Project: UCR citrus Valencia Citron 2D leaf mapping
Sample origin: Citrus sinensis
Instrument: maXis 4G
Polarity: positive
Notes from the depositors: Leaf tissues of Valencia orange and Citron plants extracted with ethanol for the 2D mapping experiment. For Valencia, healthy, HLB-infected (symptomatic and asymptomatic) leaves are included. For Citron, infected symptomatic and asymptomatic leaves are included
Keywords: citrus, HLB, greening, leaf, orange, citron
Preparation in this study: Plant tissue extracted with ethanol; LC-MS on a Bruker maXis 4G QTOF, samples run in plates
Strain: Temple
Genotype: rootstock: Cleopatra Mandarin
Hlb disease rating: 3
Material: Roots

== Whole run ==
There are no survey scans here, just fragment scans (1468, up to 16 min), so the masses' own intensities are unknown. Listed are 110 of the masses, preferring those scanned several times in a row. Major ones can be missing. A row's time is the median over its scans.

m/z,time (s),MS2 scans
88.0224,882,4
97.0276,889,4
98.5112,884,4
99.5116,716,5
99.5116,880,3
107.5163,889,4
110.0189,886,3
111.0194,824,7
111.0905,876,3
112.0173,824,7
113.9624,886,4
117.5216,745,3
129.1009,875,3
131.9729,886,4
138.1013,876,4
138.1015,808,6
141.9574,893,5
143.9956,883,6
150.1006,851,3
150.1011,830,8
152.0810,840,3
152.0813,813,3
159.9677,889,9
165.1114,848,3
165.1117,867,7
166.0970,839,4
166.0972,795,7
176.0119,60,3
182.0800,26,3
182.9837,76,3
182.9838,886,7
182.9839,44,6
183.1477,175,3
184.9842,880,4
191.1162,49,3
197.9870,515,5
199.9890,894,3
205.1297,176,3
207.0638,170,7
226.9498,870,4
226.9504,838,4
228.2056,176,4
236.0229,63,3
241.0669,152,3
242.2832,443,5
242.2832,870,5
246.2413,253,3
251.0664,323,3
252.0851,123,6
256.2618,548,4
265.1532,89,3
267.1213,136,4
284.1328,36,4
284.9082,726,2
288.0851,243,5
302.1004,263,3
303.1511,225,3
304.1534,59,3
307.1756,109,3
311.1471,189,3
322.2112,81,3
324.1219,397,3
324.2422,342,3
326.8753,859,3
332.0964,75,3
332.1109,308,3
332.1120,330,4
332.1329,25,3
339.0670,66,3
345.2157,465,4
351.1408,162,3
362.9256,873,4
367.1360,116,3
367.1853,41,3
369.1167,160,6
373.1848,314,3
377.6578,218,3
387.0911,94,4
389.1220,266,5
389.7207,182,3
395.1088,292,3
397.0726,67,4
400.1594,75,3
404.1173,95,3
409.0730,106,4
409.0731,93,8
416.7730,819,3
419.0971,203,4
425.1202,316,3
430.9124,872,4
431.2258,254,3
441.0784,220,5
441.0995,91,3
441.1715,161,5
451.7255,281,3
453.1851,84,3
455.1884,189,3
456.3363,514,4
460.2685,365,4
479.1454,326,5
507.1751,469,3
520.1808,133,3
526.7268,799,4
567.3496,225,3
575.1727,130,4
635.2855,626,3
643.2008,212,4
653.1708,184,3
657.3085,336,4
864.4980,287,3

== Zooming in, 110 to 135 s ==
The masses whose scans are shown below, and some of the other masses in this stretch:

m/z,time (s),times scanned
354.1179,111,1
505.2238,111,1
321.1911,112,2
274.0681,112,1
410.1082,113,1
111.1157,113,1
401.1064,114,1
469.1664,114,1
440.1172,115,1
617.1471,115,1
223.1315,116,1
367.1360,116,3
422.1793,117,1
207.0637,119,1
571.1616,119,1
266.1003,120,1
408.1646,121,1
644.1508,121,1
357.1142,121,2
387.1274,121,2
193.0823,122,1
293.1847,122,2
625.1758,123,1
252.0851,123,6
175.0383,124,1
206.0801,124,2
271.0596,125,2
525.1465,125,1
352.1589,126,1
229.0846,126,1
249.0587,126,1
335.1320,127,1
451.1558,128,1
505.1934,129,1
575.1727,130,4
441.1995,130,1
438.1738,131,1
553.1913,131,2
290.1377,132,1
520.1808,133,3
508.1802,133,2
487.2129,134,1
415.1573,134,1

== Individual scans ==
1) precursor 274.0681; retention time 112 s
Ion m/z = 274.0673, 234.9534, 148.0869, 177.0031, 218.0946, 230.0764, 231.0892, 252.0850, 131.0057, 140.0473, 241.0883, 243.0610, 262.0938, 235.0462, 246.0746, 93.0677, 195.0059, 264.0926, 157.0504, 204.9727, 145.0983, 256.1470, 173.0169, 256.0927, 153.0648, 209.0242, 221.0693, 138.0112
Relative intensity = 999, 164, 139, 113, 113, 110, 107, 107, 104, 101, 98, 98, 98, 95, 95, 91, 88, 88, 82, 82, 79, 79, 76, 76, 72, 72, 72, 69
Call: Mass differences fit CO2 to 230.0764. The ion is C12H13NNaO5+. This ion alone may not settle the call.

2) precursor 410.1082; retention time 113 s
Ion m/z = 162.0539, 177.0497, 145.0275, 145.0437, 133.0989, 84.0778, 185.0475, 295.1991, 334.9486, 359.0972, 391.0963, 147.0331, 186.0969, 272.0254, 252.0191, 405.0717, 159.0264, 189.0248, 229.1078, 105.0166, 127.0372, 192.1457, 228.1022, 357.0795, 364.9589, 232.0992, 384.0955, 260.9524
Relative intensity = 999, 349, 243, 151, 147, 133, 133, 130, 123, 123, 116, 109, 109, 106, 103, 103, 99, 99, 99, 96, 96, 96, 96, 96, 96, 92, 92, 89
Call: Best ion formula, uncertain: C18H20NO10+. A better scan would help confirm this.

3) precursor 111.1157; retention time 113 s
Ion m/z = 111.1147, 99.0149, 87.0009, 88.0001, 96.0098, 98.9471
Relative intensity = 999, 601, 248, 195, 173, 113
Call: Best ion formula, uncertain: C8H15+. A better scan would help confirm this. Much of the strong signal is not assigned to this ion.

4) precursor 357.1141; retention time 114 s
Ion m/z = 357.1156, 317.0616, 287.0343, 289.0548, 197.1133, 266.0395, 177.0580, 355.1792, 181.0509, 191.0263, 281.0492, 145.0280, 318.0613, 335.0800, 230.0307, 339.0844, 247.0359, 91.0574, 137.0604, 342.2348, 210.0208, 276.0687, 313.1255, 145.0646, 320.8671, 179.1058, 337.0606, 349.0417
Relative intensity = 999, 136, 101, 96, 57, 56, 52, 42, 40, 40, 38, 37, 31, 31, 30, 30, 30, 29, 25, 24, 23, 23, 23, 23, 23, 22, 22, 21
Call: The ion is C14H22NaO9+. A better scan would help confirm this.

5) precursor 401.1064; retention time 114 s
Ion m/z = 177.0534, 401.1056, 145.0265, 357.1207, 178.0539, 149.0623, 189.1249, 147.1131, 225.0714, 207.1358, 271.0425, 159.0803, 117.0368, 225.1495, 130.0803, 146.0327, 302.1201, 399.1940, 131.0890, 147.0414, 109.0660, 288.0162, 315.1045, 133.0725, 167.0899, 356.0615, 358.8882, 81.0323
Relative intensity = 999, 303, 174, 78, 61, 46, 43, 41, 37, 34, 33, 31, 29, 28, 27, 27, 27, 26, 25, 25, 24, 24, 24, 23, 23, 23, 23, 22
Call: Best ion formula, uncertain: C17H21O11+. This ion alone may not settle the call.

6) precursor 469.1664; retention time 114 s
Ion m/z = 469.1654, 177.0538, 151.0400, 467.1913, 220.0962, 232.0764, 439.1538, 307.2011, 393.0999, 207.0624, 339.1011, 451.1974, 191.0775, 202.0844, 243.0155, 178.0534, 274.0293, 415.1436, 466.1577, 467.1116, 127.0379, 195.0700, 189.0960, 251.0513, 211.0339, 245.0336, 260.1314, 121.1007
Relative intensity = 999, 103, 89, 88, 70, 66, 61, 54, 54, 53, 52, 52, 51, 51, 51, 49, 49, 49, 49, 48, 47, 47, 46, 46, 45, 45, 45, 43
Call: Mass differences fit CH2O to 439.1538. The ion is C20H30NaO11+. This ion alone may not settle the call.

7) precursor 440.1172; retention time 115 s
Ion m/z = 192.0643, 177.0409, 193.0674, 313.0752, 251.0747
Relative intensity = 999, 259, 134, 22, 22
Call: Ion C19H22NO11+, likely [M+H]+ of C19H21NO11; structure open. Likely class: Organooxygen compounds.

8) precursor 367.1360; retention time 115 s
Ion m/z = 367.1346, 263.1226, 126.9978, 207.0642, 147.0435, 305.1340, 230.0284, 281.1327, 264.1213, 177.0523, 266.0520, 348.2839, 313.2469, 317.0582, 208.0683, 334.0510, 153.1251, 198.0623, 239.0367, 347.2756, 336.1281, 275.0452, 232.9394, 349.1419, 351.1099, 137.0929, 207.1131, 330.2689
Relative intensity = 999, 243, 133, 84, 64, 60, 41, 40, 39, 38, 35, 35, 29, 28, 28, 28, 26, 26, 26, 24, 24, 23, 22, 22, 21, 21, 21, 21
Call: Mass differences fit C3H2O3 to 281.1327. Assigned product ions: 263.1226 C13H20NaO4+, 207.0642 C11H11O4+, 147.0435 C9H7O2+, 126.9978 C3H4NaO4+. Best ion formula, uncertain: C16H24NaO8+.

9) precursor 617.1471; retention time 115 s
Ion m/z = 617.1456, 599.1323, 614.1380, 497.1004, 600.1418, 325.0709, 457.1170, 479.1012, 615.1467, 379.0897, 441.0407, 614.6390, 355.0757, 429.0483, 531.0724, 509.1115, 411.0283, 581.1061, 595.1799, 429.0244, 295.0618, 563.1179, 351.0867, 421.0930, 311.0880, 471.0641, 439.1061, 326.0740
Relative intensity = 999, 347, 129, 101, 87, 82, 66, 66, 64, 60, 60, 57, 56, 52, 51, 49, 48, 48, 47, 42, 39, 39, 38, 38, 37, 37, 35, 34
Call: Mass differences fit H2O to 599.1323. Fragments: 599.1323 C27H28NaO14+, 457.1170 C16H25O15+, 441.0407 C19H14NaO11+, 411.0283 C18H12NaO10+. Best ion formula, uncertain: C27H30NaO15+.
Structure candidates for C27H30O15 [M+Na]+, most likely first: Vicenin 2, O=c1cc(-c2ccc(O)cc2)oc2c(C3OC(CO)C(O)C(O)C3O)c(O)c(C3OC(CO)C(O)C(O)C3O)c(O)c12 26%; something else 74%

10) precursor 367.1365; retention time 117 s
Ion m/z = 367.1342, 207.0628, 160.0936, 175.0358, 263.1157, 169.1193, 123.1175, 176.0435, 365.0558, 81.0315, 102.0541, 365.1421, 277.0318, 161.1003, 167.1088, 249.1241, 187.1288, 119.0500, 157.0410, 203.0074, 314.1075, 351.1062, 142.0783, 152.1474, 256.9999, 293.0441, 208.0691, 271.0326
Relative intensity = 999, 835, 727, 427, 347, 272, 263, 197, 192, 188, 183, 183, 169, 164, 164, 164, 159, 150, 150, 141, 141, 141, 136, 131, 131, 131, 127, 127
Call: Best ion formula, uncertain: C16H24NaO8+. A better scan would help confirm this.

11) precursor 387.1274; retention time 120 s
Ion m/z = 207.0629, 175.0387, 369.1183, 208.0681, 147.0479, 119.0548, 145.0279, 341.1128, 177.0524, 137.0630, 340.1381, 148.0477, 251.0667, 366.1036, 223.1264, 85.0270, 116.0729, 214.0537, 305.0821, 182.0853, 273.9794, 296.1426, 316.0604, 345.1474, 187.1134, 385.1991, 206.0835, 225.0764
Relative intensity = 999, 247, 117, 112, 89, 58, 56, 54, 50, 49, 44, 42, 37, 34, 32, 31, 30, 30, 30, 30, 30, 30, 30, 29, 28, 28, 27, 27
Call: Mass differences fit C6H12O6 to 207.0629. Peaks explained: 369.1183 C17H21O9+, 207.0629 C11H11O4+, 175.0387 C10H7O3+, 145.0279 C9H5O2+. Ion C17H23O10+, likely [M+H]+ of C17H22O10; structure open.

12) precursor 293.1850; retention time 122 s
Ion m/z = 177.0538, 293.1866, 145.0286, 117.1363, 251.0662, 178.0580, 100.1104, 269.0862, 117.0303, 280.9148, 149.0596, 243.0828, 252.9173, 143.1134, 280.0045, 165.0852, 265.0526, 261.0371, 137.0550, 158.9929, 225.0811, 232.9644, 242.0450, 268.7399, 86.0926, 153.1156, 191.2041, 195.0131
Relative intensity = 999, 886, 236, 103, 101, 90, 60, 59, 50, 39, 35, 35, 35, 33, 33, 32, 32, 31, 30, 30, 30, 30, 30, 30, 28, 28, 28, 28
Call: Best ion formula, uncertain: C16H25N2O3+. A better scan would help confirm this.
Structure candidates for C16H24N2O3 [M+H]+, most likely first: COc1cc(C=CC(=O)NCCCCCCN)ccc1O (in silico) 7%; CNCCCCCNC(=O)C=Cc1ccc(O)c(OC)c1 (in silico) 5%; something else 88%

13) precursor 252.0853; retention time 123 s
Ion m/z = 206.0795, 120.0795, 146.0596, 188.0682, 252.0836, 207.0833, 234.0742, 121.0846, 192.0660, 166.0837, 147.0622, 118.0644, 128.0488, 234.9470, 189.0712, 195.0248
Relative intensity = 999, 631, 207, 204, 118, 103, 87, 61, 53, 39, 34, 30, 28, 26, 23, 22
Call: Mass differences fit CH2O2 to 206.0795, CH2O2 + H2O to 188.0682. Peaks explained: 206.0795 C11H12NO3+, 120.0795 C8H10N+. Likely n-carboxyacetyl-d-phenylalanine, O=C(O)CC(=O)NC(Cc1ccccc1)C(=O)O (C12H13NO5, [M+H]+). Likely class: Carboxylic acids and derivatives.
Structure candidates for C12H13NO5 [M+H]+, most likely first: n-carboxyacetyl-d-phenylalanine, O=C(O)CC(=O)NC(Cc1ccccc1)C(=O)O 73%; something else 27%

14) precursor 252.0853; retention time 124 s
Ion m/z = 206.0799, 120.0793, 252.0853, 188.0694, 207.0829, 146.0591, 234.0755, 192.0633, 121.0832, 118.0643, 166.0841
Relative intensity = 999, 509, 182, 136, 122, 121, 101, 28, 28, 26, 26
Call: Mass differences fit CH2O2 + H2O to 188.0694. Fragments: 234.0755 C12H12NO4+, 206.0799 C11H12NO3+, 188.0694 C11H10NO2+, 146.0591 C9H8NO+, 120.0793 C8H10N+. Likely n-carboxyacetyl-d-phenylalanine, O=C(O)CC(=O)NC(Cc1ccccc1)C(=O)O (C12H13NO5, [M+H]+). Likely class: Carboxylic acids and derivatives.
Structure candidates for C12H13NO5 [M+H]+, most likely first: n-carboxyacetyl-d-phenylalanine, O=C(O)CC(=O)NC(Cc1ccccc1)C(=O)O 74%; something else 26%

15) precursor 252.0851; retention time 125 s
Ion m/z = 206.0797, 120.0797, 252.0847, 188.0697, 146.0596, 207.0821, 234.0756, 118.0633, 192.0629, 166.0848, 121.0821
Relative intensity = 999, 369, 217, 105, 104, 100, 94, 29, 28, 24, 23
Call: Assigned product ions: 206.0797 C11H12NO3+, 188.0697 C11H10NO2+, 120.0797 C8H10N+. Likely n-carboxyacetyl-d-phenylalanine, O=C(O)CC(=O)NC(Cc1ccccc1)C(=O)O (C12H13NO5, [M+H]+). Likely class: Carboxylic acids and derivatives.
Structure candidates for C12H13NO5 [M+H]+, most likely first: n-carboxyacetyl-d-phenylalanine, O=C(O)CC(=O)NC(Cc1ccccc1)C(=O)O 74%; something else 26%

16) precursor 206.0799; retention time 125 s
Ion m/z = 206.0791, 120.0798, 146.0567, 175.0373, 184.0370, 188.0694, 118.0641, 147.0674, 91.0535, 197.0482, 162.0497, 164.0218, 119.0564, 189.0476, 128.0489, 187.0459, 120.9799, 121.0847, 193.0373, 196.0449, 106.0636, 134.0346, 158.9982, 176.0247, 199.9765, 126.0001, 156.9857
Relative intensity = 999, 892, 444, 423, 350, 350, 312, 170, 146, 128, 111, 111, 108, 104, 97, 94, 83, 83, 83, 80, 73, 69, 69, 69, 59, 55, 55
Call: Mass differences fit CH5N to 175.0373, C2H4O2 to 146.0567, C3H2O3 to 120.0798. Ion C11H12NO3+, likely [M+H]+ of C11H11NO3; structure open. A better scan would help confirm this.

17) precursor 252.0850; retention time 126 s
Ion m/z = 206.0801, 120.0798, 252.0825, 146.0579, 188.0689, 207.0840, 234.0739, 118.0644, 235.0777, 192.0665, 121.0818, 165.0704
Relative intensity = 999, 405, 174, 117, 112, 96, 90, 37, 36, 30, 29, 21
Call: Mass differences fit CH2O2 + H2O to 188.0689. Peaks explained: 234.0739 C12H12NO4+, 206.0801 C11H12NO3+, 188.0689 C11H10NO2+, 146.0579 C9H8NO+, 120.0798 C8H10N+. Likely n-carboxyacetyl-d-phenylalanine, O=C(O)CC(=O)NC(Cc1ccccc1)C(=O)O (C12H13NO5, [M+H]+). Likely class: Carboxylic acids and derivatives.
Structure candidates for C12H13NO5 [M+H]+, most likely first: n-carboxyacetyl-d-phenylalanine, O=C(O)CC(=O)NC(Cc1ccccc1)C(=O)O 74%; something else 26%

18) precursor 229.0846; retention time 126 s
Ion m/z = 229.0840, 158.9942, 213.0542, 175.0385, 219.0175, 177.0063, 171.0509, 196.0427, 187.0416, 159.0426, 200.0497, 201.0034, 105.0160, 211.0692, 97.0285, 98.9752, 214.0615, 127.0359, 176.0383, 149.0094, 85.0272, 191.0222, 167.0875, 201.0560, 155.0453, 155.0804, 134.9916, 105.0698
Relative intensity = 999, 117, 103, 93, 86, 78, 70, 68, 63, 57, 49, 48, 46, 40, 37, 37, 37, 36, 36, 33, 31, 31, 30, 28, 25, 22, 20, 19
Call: The ion is C14H13O3+. A better scan would help confirm this.

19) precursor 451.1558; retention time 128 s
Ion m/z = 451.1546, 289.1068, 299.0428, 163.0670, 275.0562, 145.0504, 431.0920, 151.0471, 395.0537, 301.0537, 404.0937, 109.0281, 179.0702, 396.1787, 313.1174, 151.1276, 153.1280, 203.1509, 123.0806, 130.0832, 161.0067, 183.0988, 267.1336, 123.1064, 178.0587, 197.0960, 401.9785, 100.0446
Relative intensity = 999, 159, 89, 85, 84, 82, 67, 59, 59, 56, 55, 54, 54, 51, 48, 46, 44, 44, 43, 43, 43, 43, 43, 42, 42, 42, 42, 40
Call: Small ions: 123.0806 C8H11O+. No formula scored well. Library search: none.

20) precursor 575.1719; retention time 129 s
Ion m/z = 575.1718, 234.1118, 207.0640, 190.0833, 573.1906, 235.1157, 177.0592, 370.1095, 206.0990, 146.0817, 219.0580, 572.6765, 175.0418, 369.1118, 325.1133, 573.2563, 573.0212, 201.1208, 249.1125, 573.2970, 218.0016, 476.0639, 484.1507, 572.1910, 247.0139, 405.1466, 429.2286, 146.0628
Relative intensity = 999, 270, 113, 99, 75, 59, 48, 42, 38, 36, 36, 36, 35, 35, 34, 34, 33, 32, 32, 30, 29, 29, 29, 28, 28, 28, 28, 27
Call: The ion is C26H32NaO13+. This ion alone may not settle the call.

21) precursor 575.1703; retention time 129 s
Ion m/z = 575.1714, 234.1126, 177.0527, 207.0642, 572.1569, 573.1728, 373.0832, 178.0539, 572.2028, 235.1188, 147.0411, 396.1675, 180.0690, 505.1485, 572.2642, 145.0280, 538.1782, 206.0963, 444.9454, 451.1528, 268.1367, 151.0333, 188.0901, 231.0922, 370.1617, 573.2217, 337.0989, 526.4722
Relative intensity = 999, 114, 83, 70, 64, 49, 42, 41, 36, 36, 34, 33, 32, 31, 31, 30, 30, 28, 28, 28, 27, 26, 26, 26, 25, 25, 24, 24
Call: Candidate ion formulas, none certain: C33H29ClN2NaO4+, score 0.11. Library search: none.

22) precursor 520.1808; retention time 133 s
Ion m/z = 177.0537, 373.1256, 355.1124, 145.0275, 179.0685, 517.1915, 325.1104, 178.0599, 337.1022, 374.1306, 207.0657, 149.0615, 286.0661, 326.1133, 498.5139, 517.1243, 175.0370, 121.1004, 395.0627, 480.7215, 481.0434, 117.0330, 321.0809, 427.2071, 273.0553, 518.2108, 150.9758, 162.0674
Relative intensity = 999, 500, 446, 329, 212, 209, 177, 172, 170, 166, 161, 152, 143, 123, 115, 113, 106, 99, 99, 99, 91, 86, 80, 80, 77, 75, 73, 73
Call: Fragments: 373.1256 C20H21O7+, 355.1124 C20H19O6+, 177.0537 C10H9O3+. Best ion formula, uncertain: C25H30NO11+.

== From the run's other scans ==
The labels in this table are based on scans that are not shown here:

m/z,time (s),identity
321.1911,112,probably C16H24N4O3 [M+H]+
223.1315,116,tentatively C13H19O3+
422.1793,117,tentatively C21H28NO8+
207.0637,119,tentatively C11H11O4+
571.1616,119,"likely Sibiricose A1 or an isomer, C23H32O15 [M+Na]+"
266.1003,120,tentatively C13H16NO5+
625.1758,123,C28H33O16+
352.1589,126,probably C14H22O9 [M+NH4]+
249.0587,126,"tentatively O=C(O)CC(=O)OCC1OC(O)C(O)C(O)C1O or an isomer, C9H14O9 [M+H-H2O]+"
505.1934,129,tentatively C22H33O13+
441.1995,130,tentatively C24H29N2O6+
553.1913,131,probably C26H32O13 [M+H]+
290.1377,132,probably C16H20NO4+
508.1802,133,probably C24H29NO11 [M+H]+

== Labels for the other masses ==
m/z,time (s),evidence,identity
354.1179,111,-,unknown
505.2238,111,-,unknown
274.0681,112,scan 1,probably C12H13NNaO5+
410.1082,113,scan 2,tentatively C18H20NO10+
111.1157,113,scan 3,tentatively C8H15+ (the spectrum may be mixed)
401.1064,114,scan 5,tentatively C17H21O11+
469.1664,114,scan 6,probably C20H30NaO11+
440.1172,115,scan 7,probably C19H21NO11 [M+H]+
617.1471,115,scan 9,tentatively C27H30NaO15+
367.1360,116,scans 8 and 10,tentatively C16H24NaO8+
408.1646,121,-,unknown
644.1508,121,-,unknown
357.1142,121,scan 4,probably C14H22NaO9+
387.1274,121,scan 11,probably C17H22O10 [M+H]+
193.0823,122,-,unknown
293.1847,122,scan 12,tentatively C16H25N2O3+
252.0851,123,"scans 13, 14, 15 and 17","likely n-carboxyacetyl-d-phenylalanine, C12H13NO5 [M+H]+"
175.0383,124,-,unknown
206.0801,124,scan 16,probably C11H11NO3 [M+H]+
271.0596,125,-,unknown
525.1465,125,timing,probably [2M+Na]+ of the molecule that gives 252.0851 (likely n-carboxyacetyl-d-phenylalanine)
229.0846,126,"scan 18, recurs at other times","probably C14H13O3+ (perhaps background, or a peak's tail)"
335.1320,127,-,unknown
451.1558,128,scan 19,unknown
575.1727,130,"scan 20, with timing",probably [M+Na]+ of the molecule that gives 553.1913 (C26H32O13)
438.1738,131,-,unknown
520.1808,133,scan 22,tentatively C25H30NO11+
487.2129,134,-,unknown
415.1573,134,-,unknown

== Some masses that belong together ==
- At 123 s, 2 masses probably come from one molecule, likely n-carboxyacetyl-d-phenylalanine (C12H13NO5): 252.0851 [M+H]+ and 525.1465 [2M+Na]+.
- At 131 s, 2 masses probably come from one molecule, C26H32O13: 553.1913 [M+H]+ and 575.1727 [M+Na]+.